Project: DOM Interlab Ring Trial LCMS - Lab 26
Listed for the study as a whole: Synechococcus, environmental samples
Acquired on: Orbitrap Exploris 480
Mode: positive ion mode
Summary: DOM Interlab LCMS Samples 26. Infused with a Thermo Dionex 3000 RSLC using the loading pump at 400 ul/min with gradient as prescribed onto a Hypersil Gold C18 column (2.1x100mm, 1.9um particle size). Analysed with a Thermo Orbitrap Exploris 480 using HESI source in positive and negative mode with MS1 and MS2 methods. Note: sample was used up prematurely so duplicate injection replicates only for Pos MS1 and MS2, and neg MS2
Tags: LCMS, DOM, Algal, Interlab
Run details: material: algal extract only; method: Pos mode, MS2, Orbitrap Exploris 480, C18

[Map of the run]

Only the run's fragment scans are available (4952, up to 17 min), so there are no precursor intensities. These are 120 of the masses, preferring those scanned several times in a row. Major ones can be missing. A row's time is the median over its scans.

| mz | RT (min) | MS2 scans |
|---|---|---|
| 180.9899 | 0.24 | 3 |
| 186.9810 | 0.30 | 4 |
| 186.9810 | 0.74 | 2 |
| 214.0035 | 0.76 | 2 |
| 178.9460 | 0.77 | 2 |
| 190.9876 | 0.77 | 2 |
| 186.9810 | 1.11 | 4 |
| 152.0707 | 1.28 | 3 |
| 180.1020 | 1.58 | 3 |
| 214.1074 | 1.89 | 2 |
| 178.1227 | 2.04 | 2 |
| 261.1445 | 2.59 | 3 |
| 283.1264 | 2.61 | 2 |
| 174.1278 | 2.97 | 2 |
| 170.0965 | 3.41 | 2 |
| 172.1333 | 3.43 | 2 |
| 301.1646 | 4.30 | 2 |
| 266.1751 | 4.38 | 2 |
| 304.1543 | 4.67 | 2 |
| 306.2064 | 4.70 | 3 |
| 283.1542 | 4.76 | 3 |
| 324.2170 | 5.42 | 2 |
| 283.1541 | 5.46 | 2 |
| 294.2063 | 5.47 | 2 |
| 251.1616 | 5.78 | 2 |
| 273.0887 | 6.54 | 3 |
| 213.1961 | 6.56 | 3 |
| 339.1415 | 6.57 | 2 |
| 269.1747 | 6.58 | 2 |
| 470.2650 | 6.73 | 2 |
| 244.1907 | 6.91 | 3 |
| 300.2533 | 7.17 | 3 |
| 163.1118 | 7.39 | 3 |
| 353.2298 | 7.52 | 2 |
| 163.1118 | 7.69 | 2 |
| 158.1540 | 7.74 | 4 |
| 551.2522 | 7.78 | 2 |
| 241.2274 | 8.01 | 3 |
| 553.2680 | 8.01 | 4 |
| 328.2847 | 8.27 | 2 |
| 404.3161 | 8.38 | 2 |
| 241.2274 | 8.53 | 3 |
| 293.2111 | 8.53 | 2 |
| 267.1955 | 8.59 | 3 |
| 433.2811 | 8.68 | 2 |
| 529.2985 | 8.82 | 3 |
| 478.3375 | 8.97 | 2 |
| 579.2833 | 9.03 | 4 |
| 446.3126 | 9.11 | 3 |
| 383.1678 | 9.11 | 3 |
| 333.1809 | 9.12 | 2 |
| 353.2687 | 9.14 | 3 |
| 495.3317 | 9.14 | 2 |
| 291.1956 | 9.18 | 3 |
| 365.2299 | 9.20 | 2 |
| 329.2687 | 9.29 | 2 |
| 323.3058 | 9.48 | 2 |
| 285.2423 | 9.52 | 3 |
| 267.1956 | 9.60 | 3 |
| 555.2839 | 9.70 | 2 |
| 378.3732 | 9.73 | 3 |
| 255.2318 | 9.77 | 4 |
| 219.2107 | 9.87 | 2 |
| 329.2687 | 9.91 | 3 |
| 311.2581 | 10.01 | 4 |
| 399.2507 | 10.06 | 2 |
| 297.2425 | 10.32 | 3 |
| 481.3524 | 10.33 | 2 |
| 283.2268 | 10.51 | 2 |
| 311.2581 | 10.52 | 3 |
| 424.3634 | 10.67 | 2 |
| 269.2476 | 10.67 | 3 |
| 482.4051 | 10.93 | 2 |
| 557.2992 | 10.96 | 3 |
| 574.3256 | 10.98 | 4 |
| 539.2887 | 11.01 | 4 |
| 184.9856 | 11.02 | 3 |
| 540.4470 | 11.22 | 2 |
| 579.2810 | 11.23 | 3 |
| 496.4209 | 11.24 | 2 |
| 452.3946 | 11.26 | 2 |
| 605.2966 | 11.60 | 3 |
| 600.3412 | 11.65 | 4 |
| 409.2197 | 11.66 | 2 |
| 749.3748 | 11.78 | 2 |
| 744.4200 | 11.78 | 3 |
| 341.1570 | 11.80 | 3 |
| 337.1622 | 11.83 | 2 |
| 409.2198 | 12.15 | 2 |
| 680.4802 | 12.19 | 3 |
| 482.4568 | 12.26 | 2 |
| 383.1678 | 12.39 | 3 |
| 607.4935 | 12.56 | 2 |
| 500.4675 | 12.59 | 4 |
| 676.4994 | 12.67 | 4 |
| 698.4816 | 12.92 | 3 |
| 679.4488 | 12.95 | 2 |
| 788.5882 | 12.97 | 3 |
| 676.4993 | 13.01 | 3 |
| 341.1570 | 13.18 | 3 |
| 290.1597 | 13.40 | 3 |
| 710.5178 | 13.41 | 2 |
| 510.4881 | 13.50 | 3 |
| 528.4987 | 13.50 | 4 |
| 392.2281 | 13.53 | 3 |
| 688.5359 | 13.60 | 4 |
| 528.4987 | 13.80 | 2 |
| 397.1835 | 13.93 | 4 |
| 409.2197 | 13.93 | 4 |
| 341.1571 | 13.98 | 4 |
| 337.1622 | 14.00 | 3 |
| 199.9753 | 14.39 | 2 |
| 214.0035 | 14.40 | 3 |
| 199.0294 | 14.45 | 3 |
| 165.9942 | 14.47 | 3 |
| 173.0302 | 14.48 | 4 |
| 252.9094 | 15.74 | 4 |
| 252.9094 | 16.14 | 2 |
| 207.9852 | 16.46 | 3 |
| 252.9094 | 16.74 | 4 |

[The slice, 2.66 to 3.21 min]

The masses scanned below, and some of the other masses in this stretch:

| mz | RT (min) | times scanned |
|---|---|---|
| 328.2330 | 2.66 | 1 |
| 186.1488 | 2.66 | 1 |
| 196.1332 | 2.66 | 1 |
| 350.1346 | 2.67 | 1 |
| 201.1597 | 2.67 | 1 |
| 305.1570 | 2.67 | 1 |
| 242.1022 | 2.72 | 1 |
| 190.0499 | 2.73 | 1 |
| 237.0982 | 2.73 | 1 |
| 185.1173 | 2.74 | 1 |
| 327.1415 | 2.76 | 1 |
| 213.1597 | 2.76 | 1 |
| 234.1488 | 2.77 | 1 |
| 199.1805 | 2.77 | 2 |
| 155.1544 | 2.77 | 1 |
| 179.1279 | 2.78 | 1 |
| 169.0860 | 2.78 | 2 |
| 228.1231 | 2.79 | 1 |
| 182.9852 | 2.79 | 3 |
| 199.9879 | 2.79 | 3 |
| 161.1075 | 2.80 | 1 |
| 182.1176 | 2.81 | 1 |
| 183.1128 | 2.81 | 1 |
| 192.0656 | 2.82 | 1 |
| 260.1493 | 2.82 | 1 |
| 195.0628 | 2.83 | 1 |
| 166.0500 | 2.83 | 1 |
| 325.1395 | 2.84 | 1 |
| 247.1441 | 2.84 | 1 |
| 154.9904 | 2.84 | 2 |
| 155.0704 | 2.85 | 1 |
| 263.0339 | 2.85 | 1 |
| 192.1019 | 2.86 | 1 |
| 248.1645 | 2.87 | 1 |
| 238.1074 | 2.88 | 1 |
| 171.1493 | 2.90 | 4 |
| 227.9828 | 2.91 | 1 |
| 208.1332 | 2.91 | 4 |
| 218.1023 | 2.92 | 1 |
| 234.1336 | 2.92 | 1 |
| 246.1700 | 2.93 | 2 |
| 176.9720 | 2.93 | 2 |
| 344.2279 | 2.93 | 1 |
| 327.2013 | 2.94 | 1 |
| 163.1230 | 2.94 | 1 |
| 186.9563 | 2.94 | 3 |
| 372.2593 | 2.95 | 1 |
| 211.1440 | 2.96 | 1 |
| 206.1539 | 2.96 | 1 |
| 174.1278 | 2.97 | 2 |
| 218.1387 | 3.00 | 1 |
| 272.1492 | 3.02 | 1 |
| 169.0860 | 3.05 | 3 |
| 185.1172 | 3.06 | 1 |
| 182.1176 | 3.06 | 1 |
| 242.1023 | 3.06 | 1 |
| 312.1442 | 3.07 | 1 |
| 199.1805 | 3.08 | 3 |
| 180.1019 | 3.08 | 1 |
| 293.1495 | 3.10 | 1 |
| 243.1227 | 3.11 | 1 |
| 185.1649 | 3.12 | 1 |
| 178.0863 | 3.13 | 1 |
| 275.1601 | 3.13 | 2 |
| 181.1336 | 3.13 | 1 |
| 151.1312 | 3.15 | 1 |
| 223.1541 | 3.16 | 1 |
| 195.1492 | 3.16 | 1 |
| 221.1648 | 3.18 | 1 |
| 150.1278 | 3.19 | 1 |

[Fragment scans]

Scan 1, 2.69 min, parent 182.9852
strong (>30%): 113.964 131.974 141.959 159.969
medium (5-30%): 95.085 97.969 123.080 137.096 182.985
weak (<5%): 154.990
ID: Reads as inorganic or metal-containing ion.

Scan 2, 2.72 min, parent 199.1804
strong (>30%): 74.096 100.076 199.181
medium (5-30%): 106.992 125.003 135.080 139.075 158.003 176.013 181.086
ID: Tentatively 3-cyclohexyl-1,1-diethylurea, CCN(CC)C(=O)NC1CCCCC1 or a related isomer (C11H22N2O, [M+H]+). Class: Organic carbonic acids and derivatives.
Peaks: 74.096: C4H12N+; 100.076: C5H10NO+ (loss of C6H13N); 199.181: C11H23N2O+ precursor
Candidates for C11H22N2O [M+H]+, with the chance of each: 3-cyclohexyl-1,1-diethylurea, CCN(CC)C(=O)NC1CCCCC1: 47%; other: 53%

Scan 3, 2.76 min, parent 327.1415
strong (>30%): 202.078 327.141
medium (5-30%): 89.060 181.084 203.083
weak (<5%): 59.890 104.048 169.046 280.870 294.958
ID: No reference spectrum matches. No confident formula. Mass differences fit C6H10O4 to 181.084. Small ions: 89.060 C4H9O2+.

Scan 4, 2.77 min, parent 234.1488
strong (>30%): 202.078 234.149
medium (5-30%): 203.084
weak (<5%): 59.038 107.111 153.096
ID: Ion formula probably C14H20NO2+. Much of the strong signal is not assigned to this ion.

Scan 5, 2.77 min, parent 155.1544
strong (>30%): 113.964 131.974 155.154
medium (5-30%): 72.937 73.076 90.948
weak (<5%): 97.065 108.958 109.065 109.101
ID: Likely formula C9H18N2 ([M+H]+, ion C9H19N2+). Much of the strong signal is not assigned to this ion.

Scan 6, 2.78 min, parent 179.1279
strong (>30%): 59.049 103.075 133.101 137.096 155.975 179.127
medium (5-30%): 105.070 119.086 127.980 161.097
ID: Likely formula C8H18O4 ([M+H]+, ion C8H19O4+).

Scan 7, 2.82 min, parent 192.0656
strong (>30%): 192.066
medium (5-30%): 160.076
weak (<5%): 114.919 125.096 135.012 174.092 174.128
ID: Ion formula probably C10H10NO3+.

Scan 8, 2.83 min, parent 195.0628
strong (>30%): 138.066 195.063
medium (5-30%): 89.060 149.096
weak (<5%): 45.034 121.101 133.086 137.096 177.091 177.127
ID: The ion is C8H12NaO4+. Another ion of the same compound would help confirm this.

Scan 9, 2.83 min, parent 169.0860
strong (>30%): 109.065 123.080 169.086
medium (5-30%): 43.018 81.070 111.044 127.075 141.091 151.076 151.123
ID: Likely formula C9H12O3 ([M+H]+, ion C9H13O3+).
Peaks: 43.018: C2H3O+; 81.070: C6H9+ (loss of C3H4O3); 109.065: C7H9O+ (loss of C2H4O2); 111.044: C6H7O2+ (loss of C3H6O); 123.080: C8H11O+ (loss of CH2O2); 127.075: C7H11O2+ (loss of C2H2O); 141.091: C8H13O2+ (loss of CO); 151.076: C9H11O2+ (loss of H2O); 169.086: C9H13O3+ precursor
Candidates for C9H12O3 [M+H]+, with the chance of each: 3-methyl-2-(3-oxobutyl)-2H-furan-5-one, CC(=O)CCC1OC(=O)C=C1C: 27%; 3,5-dimethyl-5-(2-oxopropyl)furan-2-one, CC(=O)CC1(C)C=C(C)C(=O)O1: 14%; CC(=O)CCC1=C(C)COC1=O (in silico): 5%; other: 54%

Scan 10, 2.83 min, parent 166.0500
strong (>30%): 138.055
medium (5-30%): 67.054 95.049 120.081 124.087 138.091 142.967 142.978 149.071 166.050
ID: Ion formula probably C8H8NO3+. May be an in-source fragment.
Peaks: 67.054: C5H7+ (loss of C3HNO3); 95.049: C6H7O+ (loss of C2HNO2); 138.055: C7H8NO2+ (loss of CO); 166.050: C8H8NO3+ precursor

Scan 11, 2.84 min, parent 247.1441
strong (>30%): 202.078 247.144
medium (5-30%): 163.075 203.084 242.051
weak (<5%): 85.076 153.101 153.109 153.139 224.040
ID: Ion formula probably C14H19N2O2+. Another ion of the same compound would help confirm this.

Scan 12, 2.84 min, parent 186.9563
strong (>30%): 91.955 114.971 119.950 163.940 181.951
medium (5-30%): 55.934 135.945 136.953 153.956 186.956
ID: Reads as inorganic or metal-containing ion.

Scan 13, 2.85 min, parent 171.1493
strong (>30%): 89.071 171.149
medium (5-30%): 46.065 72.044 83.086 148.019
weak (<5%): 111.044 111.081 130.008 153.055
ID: Likely formula C9H18N2O ([M+H]+, ion C9H19N2O+).
Peaks: 46.065: C2H8N+; 72.044: C3H6NO+ (loss of C6H13N); 83.086: C6H11+ (loss of C3H8N2O); 89.071: C3H9N2O+ (loss of C6H10); 111.081: C7H11O+ (loss of C2H8N2); 171.149: C9H19N2O+ precursor
Candidates for C9H18N2O [M+H]+, with the chance of each: 3-Cyclohexyl-1,1-dimethylurea, CN(C)C(=O)NC1CCCCC1: 44%; other: 56%

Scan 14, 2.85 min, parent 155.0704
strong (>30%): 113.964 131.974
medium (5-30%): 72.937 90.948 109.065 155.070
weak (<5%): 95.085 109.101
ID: The ion is C8H11O3+. Much of the strong signal is not assigned to this ion.

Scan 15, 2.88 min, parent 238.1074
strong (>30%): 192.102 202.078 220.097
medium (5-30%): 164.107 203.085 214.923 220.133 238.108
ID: The ion is C12H16NO4+.

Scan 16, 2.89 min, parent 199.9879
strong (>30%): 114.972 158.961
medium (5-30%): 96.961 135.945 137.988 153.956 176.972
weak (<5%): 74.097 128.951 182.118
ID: Reads as inorganic or metal-containing ion.

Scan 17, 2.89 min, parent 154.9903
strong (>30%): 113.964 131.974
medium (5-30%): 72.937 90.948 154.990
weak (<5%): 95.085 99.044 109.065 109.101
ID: Reads as inorganic or metal-containing ion.

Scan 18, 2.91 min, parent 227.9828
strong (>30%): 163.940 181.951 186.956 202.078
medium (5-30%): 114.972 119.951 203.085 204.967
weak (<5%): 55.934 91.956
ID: Reads as inorganic or metal-containing ion.

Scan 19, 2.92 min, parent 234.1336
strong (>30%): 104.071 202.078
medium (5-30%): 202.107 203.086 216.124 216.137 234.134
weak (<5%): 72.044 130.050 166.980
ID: Ion formula probably C10H20NO5+.

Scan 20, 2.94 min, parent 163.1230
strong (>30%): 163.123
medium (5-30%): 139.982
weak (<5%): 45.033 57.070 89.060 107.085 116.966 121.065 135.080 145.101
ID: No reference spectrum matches. No confident formula. Small ions: 107.085 C8H11+, 57.070 C4H9+.

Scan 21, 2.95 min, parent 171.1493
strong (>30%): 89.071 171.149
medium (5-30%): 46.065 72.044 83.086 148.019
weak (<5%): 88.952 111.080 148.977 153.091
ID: Likely formula C9H18N2O ([M+H]+, ion C9H19N2O+).
Peaks: 46.065: C2H8N+; 72.044: C3H6NO+ (loss of C6H13N); 83.086: C6H11+ (loss of C3H8N2O); 89.071: C3H9N2O+ (loss of C6H10); 111.080: C7H11O+ (loss of C2H8N2); 171.149: C9H19N2O+ precursor
Candidates for C9H18N2O [M+H]+, with the chance of each: 3-Cyclohexyl-1,1-dimethylurea, CN(C)C(=O)NC1CCCCC1: 45%; other: 55%

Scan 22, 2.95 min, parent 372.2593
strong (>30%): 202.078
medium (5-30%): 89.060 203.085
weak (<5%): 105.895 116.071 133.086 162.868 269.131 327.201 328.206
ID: Ion formula probably C16H38NO8+. This scan alone may not settle the call.

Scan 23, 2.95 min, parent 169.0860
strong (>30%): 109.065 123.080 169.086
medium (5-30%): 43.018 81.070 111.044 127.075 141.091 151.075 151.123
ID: Likely formula C9H12O3 ([M+H]+, ion C9H13O3+).
Peaks: 43.018: C2H3O+; 81.070: C6H9+ (loss of C3H4O3); 109.065: C7H9O+ (loss of C2H4O2); 111.044: C6H7O2+ (loss of C3H6O); 123.080: C8H11O+ (loss of CH2O2); 127.075: C7H11O2+ (loss of C2H2O); 141.091: C8H13O2+ (loss of CO); 151.075: C9H11O2+ (loss of H2O); 169.086: C9H13O3+ precursor
Candidates for C9H12O3 [M+H]+, with the chance of each: 3-methyl-2-(3-oxobutyl)-2H-furan-5-one, CC(=O)CCC1OC(=O)C=C1C: 27%; 3,5-dimethyl-5-(2-oxopropyl)furan-2-one, CC(=O)CC1(C)C=C(C)C(=O)O1: 14%; CC(=O)CCC1=C(C)COC1=O (in silico): 5%; other: 54%

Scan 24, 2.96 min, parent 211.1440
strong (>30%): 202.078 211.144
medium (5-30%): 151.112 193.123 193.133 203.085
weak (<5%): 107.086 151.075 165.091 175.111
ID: Ion formula probably C11H19N2O2+. Another ion of the same compound would help confirm this.

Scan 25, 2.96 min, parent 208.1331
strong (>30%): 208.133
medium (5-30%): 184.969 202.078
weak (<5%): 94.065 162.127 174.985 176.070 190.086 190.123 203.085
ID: The ion is C12H18NO2+. This scan alone may not settle the call.

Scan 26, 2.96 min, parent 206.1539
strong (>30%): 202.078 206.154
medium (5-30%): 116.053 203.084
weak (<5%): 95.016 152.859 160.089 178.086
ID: Ion formula probably C13H20NO+.

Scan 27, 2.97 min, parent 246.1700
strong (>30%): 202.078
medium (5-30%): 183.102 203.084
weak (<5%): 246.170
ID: Ion formula probably C12H24NO4+. Another ion of the same compound would help confirm this. Much of the strong signal is not assigned to this ion.

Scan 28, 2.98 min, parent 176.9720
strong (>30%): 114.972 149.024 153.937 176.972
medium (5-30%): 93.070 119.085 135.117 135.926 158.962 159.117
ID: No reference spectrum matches. No confident formula. Mass differences fit H2O to 158.962.

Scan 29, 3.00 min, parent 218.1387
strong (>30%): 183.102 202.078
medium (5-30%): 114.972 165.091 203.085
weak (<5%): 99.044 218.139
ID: Ion formula probably C10H20NO4+. The call may need more than this one scan. Much of the strong signal is not assigned to this ion.

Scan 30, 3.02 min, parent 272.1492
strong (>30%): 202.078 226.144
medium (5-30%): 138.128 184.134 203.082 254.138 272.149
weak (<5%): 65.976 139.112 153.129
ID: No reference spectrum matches. No confident formula. Mass differences fit CH2O2 to 226.144. Small ions: 138.128 C9H16N+.

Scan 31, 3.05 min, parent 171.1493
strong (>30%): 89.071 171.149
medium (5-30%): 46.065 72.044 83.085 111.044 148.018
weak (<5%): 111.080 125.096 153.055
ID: Likely formula C9H18N2O ([M+H]+, ion C9H19N2O+).
Peaks: 46.065: C2H8N+; 72.044: C3H6NO+ (loss of C6H13N); 83.085: C6H11+ (loss of C3H8N2O); 89.071: C3H9N2O+ (loss of C6H10); 111.080: C7H11O+ (loss of C2H8N2); 125.096: C8H13O+ (loss of CH6N2); 171.149: C9H19N2O+ precursor
Candidates for C9H18N2O [M+H]+, with the chance of each: 3-Cyclohexyl-1,1-dimethylurea, CN(C)C(=O)NC1CCCCC1: 44%; other: 56%

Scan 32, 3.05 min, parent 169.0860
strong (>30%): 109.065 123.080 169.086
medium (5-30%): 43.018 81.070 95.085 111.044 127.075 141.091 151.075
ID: Likely formula C9H12O3 ([M+H]+, ion C9H13O3+).
Peaks: 43.018: C2H3O+; 81.070: C6H9+ (loss of C3H4O3); 95.085: C7H11+ (loss of C2H2O3); 109.065: C7H9O+ (loss of C2H4O2); 111.044: C6H7O2+ (loss of C3H6O); 123.080: C8H11O+ (loss of CH2O2); 127.075: C7H11O2+ (loss of C2H2O); 141.091: C8H13O2+ (loss of CO); 151.075: C9H11O2+ (loss of H2O); 169.086: C9H13O3+ precursor
Candidates for C9H12O3 [M+H]+, with the chance of each: 3-methyl-2-(3-oxobutyl)-2H-furan-5-one, CC(=O)CCC1OC(=O)C=C1C: 27%; 3,5-dimethyl-5-(2-oxopropyl)furan-2-one, CC(=O)CC1(C)C=C(C)C(=O)O1: 14%; CC(=O)CCC1=C(C)COC1=O (in silico): 5%; other: 54%

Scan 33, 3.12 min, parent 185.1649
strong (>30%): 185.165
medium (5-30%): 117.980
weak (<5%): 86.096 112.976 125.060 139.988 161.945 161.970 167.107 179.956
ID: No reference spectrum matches. No confident formula. Small ions: 86.096 C5H12N+. Possible markers: 86.096 (leucine or isoleucine immonium).

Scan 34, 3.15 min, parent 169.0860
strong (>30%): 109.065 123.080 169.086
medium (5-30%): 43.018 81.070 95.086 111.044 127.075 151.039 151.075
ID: Likely formula C9H12O3 ([M+H]+, ion C9H13O3+).
Peaks: 43.018: C2H3O+; 81.070: C6H9+ (loss of C3H4O3); 95.086: C7H11+ (loss of C2H2O3); 109.065: C7H9O+ (loss of C2H4O2); 111.044: C6H7O2+ (loss of C3H6O); 123.080: C8H11O+ (loss of CH2O2); 127.075: C7H11O2+ (loss of C2H2O); 151.075: C9H11O2+ (loss of H2O); 169.086: C9H13O3+ precursor
Candidates for C9H12O3 [M+H]+, with the chance of each: 3-methyl-2-(3-oxobutyl)-2H-furan-5-one, CC(=O)CCC1OC(=O)C=C1C: 27%; 3,5-dimethyl-5-(2-oxopropyl)furan-2-one, CC(=O)CC1(C)C=C(C)C(=O)O1: 14%; CC(=O)CCC1=C(C)COC1=O (in silico): 5%; other: 54%

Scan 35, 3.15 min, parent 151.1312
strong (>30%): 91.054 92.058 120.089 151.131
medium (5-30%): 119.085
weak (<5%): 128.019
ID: The ion is C10H16N+. The selected precursor is its M+1 isotope peak.

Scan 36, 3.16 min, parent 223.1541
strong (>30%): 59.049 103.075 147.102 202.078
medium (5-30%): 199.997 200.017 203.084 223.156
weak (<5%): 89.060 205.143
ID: Likely formula C10H22O5 ([M+H]+, ion C10H23O5+). The call may need more than this one scan.
Peaks: 59.049: C3H7O+; 89.060: C4H9O2+; 103.075: C5H11O2+; 147.102: C7H15O3+ (loss of C3H8O2); 205.143: C10H21O4+ (loss of H2O); 223.156: C10H23O5+ precursor
Candidates for C10H22O5 [M+H]+, with the chance of each: Tetraglyme, COCCOCCOCCOCCOC: 13%; 1-[2-[2-(2-methoxyethoxy)ethoxy]ethoxy]propan-2-ol, COCCOCCOCCOCC(C)O: 6%; other: 81%

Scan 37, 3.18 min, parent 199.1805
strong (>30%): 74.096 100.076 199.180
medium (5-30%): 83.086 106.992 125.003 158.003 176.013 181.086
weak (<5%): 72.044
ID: Tentatively 3-cyclohexyl-1,1-diethylurea, CCN(CC)C(=O)NC1CCCCC1 or a related isomer (C11H22N2O, [M+H]+). Class: Organic carbonic acids and derivatives.
Peaks: 72.044: C3H6NO+; 74.096: C4H12N+; 83.086: C6H11+; 100.076: C5H10NO+ (loss of C6H13N); 199.180: C11H23N2O+ precursor
Candidates for C11H22N2O [M+H]+, with the chance of each: 3-cyclohexyl-1,1-diethylurea, CCN(CC)C(=O)NC1CCCCC1: 47%; other: 53%

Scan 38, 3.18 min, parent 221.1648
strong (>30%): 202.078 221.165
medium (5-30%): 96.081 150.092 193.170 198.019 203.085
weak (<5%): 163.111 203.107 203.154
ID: The ion is C13H21N2O+. Another ion of the same compound would help confirm this.

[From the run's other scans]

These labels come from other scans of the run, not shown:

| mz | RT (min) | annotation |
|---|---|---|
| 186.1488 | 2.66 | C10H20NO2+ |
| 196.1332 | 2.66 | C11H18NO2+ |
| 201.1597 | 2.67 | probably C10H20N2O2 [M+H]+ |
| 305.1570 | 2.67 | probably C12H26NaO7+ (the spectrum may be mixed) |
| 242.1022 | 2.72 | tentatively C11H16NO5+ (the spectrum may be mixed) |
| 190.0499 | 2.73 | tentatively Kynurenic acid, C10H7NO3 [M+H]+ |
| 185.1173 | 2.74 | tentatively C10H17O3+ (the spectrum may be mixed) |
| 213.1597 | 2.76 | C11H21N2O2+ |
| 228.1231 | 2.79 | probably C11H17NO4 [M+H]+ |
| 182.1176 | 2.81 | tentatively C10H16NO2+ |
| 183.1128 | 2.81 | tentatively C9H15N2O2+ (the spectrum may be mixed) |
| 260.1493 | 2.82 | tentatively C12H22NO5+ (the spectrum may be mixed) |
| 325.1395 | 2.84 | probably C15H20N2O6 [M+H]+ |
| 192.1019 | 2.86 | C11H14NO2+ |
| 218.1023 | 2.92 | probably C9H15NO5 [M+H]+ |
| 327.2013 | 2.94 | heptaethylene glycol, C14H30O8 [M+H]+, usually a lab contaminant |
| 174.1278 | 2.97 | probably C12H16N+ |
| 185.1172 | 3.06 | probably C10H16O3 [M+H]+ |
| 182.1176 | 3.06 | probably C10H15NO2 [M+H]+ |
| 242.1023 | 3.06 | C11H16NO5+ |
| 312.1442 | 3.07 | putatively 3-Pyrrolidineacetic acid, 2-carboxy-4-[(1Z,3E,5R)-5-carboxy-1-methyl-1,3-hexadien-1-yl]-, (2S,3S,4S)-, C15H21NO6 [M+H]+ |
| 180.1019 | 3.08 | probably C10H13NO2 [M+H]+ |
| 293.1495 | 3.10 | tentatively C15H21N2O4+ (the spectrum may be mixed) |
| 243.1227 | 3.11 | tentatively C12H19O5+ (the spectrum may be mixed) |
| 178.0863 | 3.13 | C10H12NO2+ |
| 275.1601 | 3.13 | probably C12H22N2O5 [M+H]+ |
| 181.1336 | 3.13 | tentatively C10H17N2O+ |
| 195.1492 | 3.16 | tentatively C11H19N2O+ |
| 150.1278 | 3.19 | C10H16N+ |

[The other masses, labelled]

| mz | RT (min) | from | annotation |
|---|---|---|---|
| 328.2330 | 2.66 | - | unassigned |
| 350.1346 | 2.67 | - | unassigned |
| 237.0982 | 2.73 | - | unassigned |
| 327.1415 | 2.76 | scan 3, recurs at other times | unassigned (perhaps background, or a peak's tail) |
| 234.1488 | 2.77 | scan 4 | tentatively C14H20NO2+ (the spectrum may be mixed) |
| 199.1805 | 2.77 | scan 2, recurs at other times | tentatively 3-cyclohexyl-1,1-diethylurea or an isomer, C11H22N2O [M+H]+ (perhaps background, or a peak's tail) |
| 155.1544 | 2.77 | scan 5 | probably C9H18N2 [M+H]+ (the spectrum may be mixed) |
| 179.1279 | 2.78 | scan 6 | probably C8H18O4 [M+H]+ |
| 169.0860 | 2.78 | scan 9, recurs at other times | probably C9H12O3 [M+H]+ (perhaps background, or a peak's tail) |
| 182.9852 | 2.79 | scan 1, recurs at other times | probably an inorganic or metal-containing ion (perhaps background, or a peak's tail) |
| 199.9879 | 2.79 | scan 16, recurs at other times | probably an inorganic or metal-containing ion (perhaps background, or a peak's tail) |
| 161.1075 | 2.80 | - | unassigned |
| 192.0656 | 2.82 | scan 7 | tentatively C10H10NO3+ |
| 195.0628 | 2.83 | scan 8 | probably C8H12NaO4+ |
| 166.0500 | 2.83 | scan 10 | tentatively C8H8NO3+ |
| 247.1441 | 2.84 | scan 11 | tentatively C14H19N2O2+ |
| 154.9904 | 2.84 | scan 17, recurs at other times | probably an inorganic or metal-containing ion (perhaps background, or a peak's tail) |
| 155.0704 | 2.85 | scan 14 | probably C8H11O3+ (the spectrum may be mixed) |
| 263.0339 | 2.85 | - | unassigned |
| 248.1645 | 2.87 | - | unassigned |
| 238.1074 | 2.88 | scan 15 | probably C12H16NO4+ |
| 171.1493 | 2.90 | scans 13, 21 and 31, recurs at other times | probably C9H18N2O [M+H]+ (perhaps background, or a peak's tail) |
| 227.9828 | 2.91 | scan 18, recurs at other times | probably an inorganic or metal-containing ion (perhaps background, or a peak's tail) |
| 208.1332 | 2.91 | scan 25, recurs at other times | probably C12H18NO2+ (perhaps background, or a peak's tail) |
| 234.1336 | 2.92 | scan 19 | tentatively C10H20NO5+ |
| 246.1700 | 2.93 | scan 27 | tentatively C12H24NO4+ (the spectrum may be mixed) |
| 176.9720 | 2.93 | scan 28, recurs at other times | unassigned (perhaps background, or a peak's tail) |
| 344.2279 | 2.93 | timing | probably [M+NH4]+ of the molecule that gives 327.2013 (heptaethylene glycol), usually a lab contaminant |
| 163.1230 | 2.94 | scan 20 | unassigned |
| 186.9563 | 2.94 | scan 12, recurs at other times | probably an inorganic or metal-containing ion (perhaps background, or a peak's tail) |
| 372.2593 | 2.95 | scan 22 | tentatively C16H38NO8+ |
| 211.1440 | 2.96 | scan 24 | tentatively C11H19N2O2+ |
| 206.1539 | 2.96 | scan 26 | tentatively C13H20NO+ |
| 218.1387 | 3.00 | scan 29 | tentatively C10H20NO4+ (the spectrum may be mixed) |
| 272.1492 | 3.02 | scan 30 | unassigned |
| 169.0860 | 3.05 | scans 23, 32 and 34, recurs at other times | probably C9H12O3 [M+H]+ (perhaps background, or a peak's tail) |
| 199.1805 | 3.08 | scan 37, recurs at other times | tentatively 3-cyclohexyl-1,1-diethylurea or an isomer, C11H22N2O [M+H]+ (perhaps background, or a peak's tail) |
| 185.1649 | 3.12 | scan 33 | unassigned |
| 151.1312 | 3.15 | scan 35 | perhaps an isotope peak of C10H16N+ |
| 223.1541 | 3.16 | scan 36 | probably C10H22O5 [M+H]+ |
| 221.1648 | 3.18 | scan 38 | probably C13H21N2O+ |

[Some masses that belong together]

- At 2.94 min, 2 masses probably come from one molecule, heptaethylene glycol (C14H30O8), usually a lab contaminant: 327.2013 [M+H]+ and 344.2279 [M+NH4]+.